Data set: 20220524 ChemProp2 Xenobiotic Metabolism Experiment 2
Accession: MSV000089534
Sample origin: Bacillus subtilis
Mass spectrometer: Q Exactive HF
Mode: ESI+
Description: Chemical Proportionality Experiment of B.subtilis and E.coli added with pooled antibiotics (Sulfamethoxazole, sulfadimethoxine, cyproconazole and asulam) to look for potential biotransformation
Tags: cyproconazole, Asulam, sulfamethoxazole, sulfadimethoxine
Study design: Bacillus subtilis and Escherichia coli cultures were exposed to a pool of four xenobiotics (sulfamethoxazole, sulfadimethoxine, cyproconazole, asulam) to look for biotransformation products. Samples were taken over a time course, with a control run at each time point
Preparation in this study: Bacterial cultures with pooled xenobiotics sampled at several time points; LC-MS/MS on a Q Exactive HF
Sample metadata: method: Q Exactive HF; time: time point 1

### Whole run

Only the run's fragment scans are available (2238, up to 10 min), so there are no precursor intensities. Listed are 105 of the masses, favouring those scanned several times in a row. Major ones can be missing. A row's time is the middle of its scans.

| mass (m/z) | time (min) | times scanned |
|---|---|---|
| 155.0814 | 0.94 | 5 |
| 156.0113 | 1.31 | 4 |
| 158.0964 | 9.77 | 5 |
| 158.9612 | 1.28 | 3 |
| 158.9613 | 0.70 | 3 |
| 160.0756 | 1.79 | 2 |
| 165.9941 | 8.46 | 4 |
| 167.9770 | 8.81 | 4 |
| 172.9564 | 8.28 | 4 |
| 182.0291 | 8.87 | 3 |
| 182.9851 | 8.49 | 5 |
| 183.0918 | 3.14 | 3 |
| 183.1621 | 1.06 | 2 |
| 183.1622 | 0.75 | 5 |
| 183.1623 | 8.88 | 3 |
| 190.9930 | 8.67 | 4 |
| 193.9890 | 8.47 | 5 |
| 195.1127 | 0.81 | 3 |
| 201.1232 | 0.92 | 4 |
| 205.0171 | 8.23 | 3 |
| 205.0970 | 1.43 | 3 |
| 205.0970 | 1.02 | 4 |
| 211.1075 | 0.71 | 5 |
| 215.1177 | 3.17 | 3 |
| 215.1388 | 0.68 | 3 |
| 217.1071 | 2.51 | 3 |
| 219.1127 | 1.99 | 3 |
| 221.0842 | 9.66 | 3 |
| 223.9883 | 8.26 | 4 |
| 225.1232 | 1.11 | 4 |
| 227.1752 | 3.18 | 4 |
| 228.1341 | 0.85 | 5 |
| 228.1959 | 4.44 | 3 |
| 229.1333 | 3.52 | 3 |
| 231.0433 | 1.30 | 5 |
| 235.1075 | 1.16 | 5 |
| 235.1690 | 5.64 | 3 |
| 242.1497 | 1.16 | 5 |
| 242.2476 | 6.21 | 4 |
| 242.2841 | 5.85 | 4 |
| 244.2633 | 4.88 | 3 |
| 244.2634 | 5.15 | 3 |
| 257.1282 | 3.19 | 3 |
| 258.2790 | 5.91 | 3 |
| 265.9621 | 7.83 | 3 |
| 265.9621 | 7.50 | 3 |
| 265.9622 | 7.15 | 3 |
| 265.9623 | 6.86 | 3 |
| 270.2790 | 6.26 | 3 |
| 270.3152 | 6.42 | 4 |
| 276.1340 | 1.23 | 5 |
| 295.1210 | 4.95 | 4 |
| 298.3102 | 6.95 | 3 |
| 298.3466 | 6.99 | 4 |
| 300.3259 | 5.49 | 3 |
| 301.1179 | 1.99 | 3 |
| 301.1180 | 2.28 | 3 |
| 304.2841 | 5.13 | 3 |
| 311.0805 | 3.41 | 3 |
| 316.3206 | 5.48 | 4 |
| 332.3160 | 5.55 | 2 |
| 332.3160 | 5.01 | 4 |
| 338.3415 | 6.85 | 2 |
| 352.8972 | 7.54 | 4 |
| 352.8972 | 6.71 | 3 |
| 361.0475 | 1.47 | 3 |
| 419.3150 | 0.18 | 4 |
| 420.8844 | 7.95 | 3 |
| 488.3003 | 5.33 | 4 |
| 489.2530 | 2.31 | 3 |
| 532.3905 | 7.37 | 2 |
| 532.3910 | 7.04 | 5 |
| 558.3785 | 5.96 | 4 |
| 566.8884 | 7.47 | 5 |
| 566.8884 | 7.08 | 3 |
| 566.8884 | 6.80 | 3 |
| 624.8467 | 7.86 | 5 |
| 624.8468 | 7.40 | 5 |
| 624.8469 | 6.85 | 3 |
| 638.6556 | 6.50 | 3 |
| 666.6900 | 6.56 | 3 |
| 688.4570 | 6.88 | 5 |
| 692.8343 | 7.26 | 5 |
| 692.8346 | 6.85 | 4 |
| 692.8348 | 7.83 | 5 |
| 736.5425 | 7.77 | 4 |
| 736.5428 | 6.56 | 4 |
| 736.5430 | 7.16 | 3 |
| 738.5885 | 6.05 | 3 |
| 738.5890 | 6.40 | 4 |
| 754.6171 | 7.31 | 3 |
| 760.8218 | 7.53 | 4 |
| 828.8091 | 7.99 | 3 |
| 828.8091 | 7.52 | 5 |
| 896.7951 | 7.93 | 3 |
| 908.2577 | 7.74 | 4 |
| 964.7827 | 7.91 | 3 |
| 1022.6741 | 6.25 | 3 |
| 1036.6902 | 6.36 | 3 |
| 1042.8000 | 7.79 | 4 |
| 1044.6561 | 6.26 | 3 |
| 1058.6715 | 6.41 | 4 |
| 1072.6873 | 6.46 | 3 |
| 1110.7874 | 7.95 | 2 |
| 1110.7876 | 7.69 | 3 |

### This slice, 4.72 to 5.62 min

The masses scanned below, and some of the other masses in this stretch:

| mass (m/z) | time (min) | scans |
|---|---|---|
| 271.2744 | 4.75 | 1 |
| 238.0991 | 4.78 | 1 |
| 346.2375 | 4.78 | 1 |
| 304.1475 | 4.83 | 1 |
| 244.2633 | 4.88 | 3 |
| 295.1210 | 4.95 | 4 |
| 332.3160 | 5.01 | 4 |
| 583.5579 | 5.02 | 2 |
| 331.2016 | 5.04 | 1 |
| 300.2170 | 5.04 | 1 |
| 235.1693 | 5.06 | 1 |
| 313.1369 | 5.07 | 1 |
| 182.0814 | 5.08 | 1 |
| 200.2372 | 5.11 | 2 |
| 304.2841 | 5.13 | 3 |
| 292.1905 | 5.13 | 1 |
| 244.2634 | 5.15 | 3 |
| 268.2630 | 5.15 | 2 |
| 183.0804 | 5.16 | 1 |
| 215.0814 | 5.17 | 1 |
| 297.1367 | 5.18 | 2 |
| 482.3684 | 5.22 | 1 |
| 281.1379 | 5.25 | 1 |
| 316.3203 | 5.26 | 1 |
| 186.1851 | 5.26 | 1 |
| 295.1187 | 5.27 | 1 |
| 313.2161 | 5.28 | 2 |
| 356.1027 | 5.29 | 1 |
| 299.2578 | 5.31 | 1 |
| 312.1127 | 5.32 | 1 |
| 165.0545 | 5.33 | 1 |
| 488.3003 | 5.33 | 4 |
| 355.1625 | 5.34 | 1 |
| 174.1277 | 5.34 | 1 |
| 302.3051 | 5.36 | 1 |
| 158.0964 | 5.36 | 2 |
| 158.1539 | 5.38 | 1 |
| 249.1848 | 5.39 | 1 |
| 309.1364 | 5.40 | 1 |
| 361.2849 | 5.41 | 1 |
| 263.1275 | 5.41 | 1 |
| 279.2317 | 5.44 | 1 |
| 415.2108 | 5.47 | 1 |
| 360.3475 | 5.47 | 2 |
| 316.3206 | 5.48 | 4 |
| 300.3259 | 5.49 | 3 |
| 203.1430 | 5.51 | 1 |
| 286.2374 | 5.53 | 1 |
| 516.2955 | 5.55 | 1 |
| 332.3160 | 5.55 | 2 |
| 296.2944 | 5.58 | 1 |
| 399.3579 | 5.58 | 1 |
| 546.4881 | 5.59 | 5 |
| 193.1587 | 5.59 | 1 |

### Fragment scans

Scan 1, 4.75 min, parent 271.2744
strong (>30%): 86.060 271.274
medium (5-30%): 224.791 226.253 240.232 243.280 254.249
Ion formula C16H35N2O+; adduct and structure open.
Peak formulas, by exact mass:
  m/z 86.060 C4H8NO+
  m/z 226.253 C15H32N+
  m/z 240.232 C15H30NO+
  m/z 243.280 C15H35N2+
  m/z 271.274 C16H35N2O+ precursor

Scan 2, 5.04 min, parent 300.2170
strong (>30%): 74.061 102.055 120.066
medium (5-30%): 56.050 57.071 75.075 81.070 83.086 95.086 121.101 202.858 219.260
Likely formula C16H29NO4 ([M+H]+, ion C16H30NO4+). Likely class: Carboxylic acids and derivatives.
Peak formulas, by exact mass:
  m/z 56.050 C3H6N+
  m/z 57.071 C4H9+
  m/z 74.061 C3H8NO+
  m/z 81.070 C6H9+
  m/z 83.086 C6H11+
  m/z 95.086 C7H11+
  m/z 102.055 C4H8NO2+
  m/z 120.066 C4H10NO3+
  m/z 121.101 C9H13+

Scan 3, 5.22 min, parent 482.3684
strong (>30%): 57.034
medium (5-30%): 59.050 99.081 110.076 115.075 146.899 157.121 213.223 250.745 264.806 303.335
Likely formula C24H48O8 ([M+NH4]+, ion C24H52NO8+). Likely class: Organooxygen compounds.
Peak formulas, by exact mass:
  m/z 57.034 C3H5O+
  m/z 59.050 C3H7O+
  m/z 99.081 C6H11O+
  m/z 115.075 C6H11O2+
Chance of each structure for C24H48O8 [M+NH4]+:
  C=CCOCC(C)OCC(C)OCC(C)OCC(C)OCC(C)OCC(C)OCC(C)O (in silico), p=0.22
  none of these, p=0.78

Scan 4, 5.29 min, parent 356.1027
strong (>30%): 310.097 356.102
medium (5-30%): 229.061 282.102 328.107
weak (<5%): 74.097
Likely Pityriacitrin B, O=C(O)c1cc2c([nH]c3ccccc32)c(C(=O)c2c[nH]c3ccccc23)n1 (C21H13N3O3, [M+H]+). Likely class: Harmala alkaloids.
Peak formulas, by exact mass:
  m/z 229.061 C12H9N2O3+
  m/z 282.102 C19H12N3+
  m/z 310.097 C20H12N3O+
  m/z 328.107 C20H14N3O2+
  m/z 356.102 C21H14N3O3+ precursor
Chance of each structure for C21H13N3O3 [M+H]+:
  Pityriacitrin B, O=C(O)c1cc2c([nH]c3ccccc32)c(C(=O)c2c[nH]c3ccccc23)n1, p=0.74
  none of these, p=0.26

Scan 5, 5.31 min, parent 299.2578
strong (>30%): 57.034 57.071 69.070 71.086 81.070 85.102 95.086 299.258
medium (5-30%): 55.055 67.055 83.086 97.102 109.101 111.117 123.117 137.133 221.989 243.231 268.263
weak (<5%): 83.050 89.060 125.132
A weak lead: MG 15:0, C18H36O4, [M+H-H2O]+.
Peak formulas, by exact mass:
  m/z 55.055 C4H7+
  m/z 57.034 C3H5O+
  m/z 57.071 C4H9+
  m/z 67.055 C5H7+
  m/z 69.070 C5H9+
  m/z 71.086 C5H11+
  m/z 81.070 C6H9+
  m/z 83.086 C6H11+
  m/z 85.102 C6H13+
  m/z 95.086 C7H11+
  m/z 97.102 C7H13+
  m/z 109.101 C8H13+
  m/z 111.117 C8H15+
  m/z 123.117 C9H15+
  m/z 137.133 C10H17+
  m/z 299.258 C18H35O3+ precursor

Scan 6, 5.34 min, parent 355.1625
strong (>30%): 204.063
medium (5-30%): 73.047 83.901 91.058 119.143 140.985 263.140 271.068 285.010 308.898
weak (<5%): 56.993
Likely Isoxaben, CCC(C)(CC)c1cc(NC(=O)c2c(OC)cccc2OC)on1 (C18H24N2O4, [M+Na]+). Likely class: Benzene and substituted derivatives. A better scan would help confirm this.
Peak formulas, by exact mass:
  m/z 204.063 C9H11NNaO3+
  m/z 263.140 C17H20NaO+
Chance of each structure for C18H24N2O4 [M+Na]+:
  Isoxaben, CCC(C)(CC)c1cc(NC(=O)c2c(OC)cccc2OC)on1, p=0.87
  none of these, p=0.13

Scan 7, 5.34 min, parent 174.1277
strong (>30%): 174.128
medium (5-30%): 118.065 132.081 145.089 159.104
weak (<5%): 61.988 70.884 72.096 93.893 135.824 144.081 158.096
Likely 2,2,4-Trimethyl-1,2-dihydroquinoline, CC1=CC(C)(C)Nc2ccccc21 (C12H15N, [M+H]+).
Peak formulas, by exact mass:
  m/z 118.065 C8H8N+
  m/z 132.081 C9H10N+
  m/z 144.081 C10H10N+
  m/z 145.089 C10H11N+•
  m/z 158.096 C11H12N+
  m/z 159.104 C11H13N+•
  m/z 174.128 C12H16N+ precursor
Chance of each structure for C12H15N [M+H]+:
  2,2,4-Trimethyl-1,2-dihydroquinoline, CC1=CC(C)(C)Nc2ccccc21, p=0.85
  none of these, p=0.15

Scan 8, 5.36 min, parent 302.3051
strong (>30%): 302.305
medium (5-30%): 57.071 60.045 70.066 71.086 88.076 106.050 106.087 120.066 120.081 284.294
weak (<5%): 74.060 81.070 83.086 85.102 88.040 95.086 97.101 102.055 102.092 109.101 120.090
Ion formula C18H40NO2+; adduct and structure open. Likely class: Fatty Acyls.
Peak formulas, by exact mass:
  m/z 57.071 C4H9+
  m/z 71.086 C5H11+
  m/z 81.070 C6H9+
  m/z 83.086 C6H11+
  m/z 85.102 C6H13+
  m/z 95.086 C7H11+
  m/z 97.101 C7H13+
  m/z 109.101 C8H13+
  m/z 302.305 C18H40NO2+ precursor

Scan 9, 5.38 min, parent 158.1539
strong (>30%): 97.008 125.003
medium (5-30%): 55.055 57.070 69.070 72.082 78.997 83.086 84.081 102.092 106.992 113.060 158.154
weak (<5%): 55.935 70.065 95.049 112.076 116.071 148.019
Likely formula C9H19NO ([M+H]+, ion C9H20NO+).

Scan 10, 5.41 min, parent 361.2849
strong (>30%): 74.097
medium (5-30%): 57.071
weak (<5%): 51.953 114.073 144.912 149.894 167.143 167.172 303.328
Tentative formulas, best first: C22H37N2O2+, score 0.61. If right, neutral C22H36N2O2, [M+H]+. Under C22H37N2O2+: fragments: 167.143 C11H19O+, 74.097 C4H12N+, 57.071 C4H9+. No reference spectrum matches.

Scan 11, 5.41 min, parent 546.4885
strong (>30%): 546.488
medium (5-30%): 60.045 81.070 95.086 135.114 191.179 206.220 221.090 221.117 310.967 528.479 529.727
Best ion formula, uncertain: C35H64NO3+.
Peak formulas, by exact mass:
  m/z 60.045 C2H6NO+
  m/z 81.070 C6H9+
  m/z 95.086 C7H11+
  m/z 191.179 C14H23+
  m/z 221.117 C13H17O3+
  m/z 528.479 C35H62NO2+
  m/z 546.488 C35H64NO3+ precursor

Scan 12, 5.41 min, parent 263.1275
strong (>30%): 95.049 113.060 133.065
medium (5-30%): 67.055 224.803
Ion formula C15H19O4+; adduct and structure open.
Peak formulas, by exact mass:
  m/z 67.055 C5H7+
  m/z 95.049 C6H7O+
  m/z 113.060 C6H9O2+
  m/z 133.065 C9H9O+

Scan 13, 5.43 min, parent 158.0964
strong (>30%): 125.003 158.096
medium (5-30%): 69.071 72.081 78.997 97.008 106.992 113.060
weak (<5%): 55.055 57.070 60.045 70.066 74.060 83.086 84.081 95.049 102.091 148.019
Best ion formula, uncertain: C11H12N+. Possibly formed in the source.

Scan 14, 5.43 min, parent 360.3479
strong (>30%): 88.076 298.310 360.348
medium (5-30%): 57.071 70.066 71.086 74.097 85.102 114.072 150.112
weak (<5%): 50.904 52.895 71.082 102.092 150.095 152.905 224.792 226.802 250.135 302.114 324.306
Best ion formula, uncertain: C21H46NO3+.
Peak formulas, by exact mass:
  m/z 57.071 C4H9+
  m/z 70.066 C4H8N+
  m/z 71.086 C5H11+
  m/z 74.097 C4H12N+
  m/z 85.102 C6H13+
  m/z 88.076 C4H10NO+
  m/z 102.092 C5H12NO+
  m/z 150.112 C6H16NO3+
  m/z 298.310 C19H40NO+
  m/z 360.348 C21H46NO3+ precursor

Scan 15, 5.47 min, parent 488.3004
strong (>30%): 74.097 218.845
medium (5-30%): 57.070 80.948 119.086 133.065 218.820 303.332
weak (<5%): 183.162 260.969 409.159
Best ion formula, uncertain: C28H42NO6+. A better scan would help confirm this.
Peak formulas, by exact mass:
  m/z 57.070 C4H9+
  m/z 74.097 C4H12N+
  m/z 119.086 C9H11+
  m/z 133.065 C9H9O+

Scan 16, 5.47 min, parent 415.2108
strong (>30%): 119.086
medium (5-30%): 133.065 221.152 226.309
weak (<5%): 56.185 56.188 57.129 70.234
Ion formula C24H31O6+; adduct and structure open. A better scan would help confirm this.
Peak formulas, by exact mass:
  m/z 119.086 C9H11+
  m/z 133.065 C9H9O+
Chance of each structure:
  Schizandrin, COc1cc2c(c(OC)c1OC)-c1c(cc(OC)c(OC)c1OC)CC(C)(O)C(C)C2 as [M+H-H2O]+, p=0.14
  CCc1ccc(C2OC3COC(c4ccc(CC)cc4)OC3C(C(O)CO)O2)cc1 as [M+H]+, p=0.04
  Dimethyldibenzylidene sorbitol, Cc1ccc(C2OC3COC(c4ccc(C)c(C)c4)OC3C(C(O)CO)O2)cc1C as [M+H]+, p=0.03
  none of these, p=0.79

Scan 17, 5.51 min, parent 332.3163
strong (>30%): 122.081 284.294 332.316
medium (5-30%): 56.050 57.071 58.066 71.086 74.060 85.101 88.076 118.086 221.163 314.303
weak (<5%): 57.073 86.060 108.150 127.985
Ion formula C19H42NO3+; adduct and structure open. Likely class: Organonitrogen compounds.
Peak formulas, by exact mass:
  m/z 56.050 C3H6N+
  m/z 57.071 C4H9+
  m/z 58.066 C3H8N+
  m/z 71.086 C5H11+
  m/z 74.060 C3H8NO+
  m/z 85.101 C6H13+
  m/z 86.060 C4H8NO+
  m/z 88.076 C4H10NO+
  m/z 118.086 C5H12NO2+
  m/z 122.081 C4H12NO3+
  m/z 332.316 C19H42NO3+ precursor
Chance of each structure for C19H42NO3 [M]+:
  CCCCCCCCCCCCCCC[N+](O)(CCO)CCO (in silico), p=0.14
  none of these, p=0.86

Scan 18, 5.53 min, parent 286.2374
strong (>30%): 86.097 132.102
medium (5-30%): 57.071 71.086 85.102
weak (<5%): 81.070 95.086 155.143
Tentatively 2-(decanoylamino)hexanoic acid, CCCCCCCCCC(=O)NC(CCCC)C(=O)O or a related isomer (C16H31NO3, [M+H]+). Likely class: Carboxylic acids and derivatives.
Peak formulas, by exact mass:
  m/z 57.071 C4H9+
  m/z 71.086 C5H11+
  m/z 81.070 C6H9+
  m/z 85.102 C6H13+
  m/z 86.097 C5H12N+
  m/z 95.086 C7H11+
  m/z 132.102 C6H14NO2+

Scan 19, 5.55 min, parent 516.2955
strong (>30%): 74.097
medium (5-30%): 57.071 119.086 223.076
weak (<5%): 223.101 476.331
Tentative formulas, best first: C29H42NO7+, score 0.57. Under C29H42NO7+: fragments: 223.076 C15H11O2+, 119.086 C9H11+, 74.097 C4H12N+, 57.071 C4H9+. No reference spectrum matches.

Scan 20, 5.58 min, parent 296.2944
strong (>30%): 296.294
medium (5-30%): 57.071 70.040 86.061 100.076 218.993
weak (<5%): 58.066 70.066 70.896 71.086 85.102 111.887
Ion formula C19H38NO+; adduct and structure open.
Peak formulas, by exact mass:
  m/z 57.071 C4H9+
  m/z 58.066 C3H8N+
  m/z 70.066 C4H8N+
  m/z 71.086 C5H11+
  m/z 85.102 C6H13+
  m/z 86.061 C4H8NO+
  m/z 100.076 C5H10NO+
  m/z 296.294 C19H38NO+ precursor
Chance of each structure for C19H37NO [M+H]+:
  2-methyl-N-pentadecylprop-2-enamide, C=C(C)C(=O)NCCCCCCCCCCCCCCC, p=0.07
  1-pentadecylpyrrolidin-2-one, CCCCCCCCCCCCCCCN1CCCC1=O, p=0.03
  none of these, p=0.90

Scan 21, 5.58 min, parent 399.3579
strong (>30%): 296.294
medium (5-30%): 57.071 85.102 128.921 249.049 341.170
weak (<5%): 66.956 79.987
Tentatively pendecamaine, CCCCCCCCCCCCCCCC(=O)NCCC[N+](C)(C)CC(=O)[O-] or a related isomer (C23H46N2O3, [M+H]+). Likely class: Carboxylic acids and derivatives.
Peak formulas, by exact mass:
  m/z 57.071 C4H9+
  m/z 85.102 C6H13+
  m/z 296.294 C19H38NO+

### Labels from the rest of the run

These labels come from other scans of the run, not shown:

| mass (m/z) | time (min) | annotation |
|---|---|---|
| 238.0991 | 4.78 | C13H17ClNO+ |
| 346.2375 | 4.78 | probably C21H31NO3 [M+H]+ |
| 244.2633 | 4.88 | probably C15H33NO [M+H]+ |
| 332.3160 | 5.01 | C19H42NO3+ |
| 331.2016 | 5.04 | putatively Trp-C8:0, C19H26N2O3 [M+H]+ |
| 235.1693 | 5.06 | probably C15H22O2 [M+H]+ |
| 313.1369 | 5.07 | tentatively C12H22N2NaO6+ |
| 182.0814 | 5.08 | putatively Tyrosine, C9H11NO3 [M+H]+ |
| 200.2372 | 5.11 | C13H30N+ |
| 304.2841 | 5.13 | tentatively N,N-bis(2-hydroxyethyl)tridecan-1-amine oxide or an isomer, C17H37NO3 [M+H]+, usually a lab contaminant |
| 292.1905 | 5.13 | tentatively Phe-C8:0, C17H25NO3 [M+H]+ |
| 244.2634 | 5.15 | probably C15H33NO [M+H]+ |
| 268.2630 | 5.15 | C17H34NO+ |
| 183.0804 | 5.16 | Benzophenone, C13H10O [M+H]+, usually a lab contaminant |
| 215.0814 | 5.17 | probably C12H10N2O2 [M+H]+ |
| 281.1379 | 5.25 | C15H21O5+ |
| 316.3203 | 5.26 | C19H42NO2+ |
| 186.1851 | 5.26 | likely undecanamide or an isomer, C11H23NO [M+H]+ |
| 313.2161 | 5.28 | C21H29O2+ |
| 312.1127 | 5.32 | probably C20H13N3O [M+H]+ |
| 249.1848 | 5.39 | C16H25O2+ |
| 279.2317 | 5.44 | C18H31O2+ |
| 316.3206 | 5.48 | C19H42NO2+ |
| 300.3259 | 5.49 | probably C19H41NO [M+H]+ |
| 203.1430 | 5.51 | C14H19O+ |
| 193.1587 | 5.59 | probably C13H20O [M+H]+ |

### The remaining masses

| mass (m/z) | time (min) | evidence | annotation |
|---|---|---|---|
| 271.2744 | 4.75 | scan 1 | C16H35N2O+ |
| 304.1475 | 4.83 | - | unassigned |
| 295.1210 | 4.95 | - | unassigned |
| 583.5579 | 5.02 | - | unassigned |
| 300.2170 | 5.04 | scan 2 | probably C16H29NO4 [M+H]+ |
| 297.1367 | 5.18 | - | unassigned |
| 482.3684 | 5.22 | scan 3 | probably C24H48O8 [M+NH4]+ |
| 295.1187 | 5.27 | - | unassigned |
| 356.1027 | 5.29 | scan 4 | likely Pityriacitrin B, C21H13N3O3 [M+H]+ |
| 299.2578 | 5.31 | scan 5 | tentatively MG 15:0, C18H36O4 [M+H-H2O]+ |
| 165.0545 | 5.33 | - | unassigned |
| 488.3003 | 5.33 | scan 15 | tentatively C28H42NO6+ |
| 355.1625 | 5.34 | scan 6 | likely Isoxaben, C18H24N2O4 [M+Na]+ |
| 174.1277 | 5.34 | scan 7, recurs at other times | likely 2,2,4-Trimethyl-1,2-dihydroquinoline, C12H15N [M+H]+, usually a lab contaminant (perhaps background, or a peak's tail) |
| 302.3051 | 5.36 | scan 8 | C18H40NO2+ |
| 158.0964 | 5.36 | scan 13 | tentatively C11H12N+ |
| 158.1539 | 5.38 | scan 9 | probably C9H19NO [M+H]+ |
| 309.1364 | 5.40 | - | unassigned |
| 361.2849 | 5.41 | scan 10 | unassigned |
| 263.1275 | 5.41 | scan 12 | C15H19O4+ |
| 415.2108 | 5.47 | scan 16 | probably C24H31O6+ |
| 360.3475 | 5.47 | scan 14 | tentatively C21H46NO3+ |
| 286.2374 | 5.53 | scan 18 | tentatively 2-(decanoylamino)hexanoic acid or an isomer, C16H31NO3 [M+H]+ |
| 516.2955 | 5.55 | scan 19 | unassigned |
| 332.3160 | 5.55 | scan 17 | C19H42NO3+ |
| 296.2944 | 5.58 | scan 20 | C19H38NO+ |
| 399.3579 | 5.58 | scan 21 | tentatively pendecamaine or an isomer, C23H46N2O3 [M+H]+, usually a lab contaminant |
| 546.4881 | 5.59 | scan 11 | tentatively C35H64NO3+ |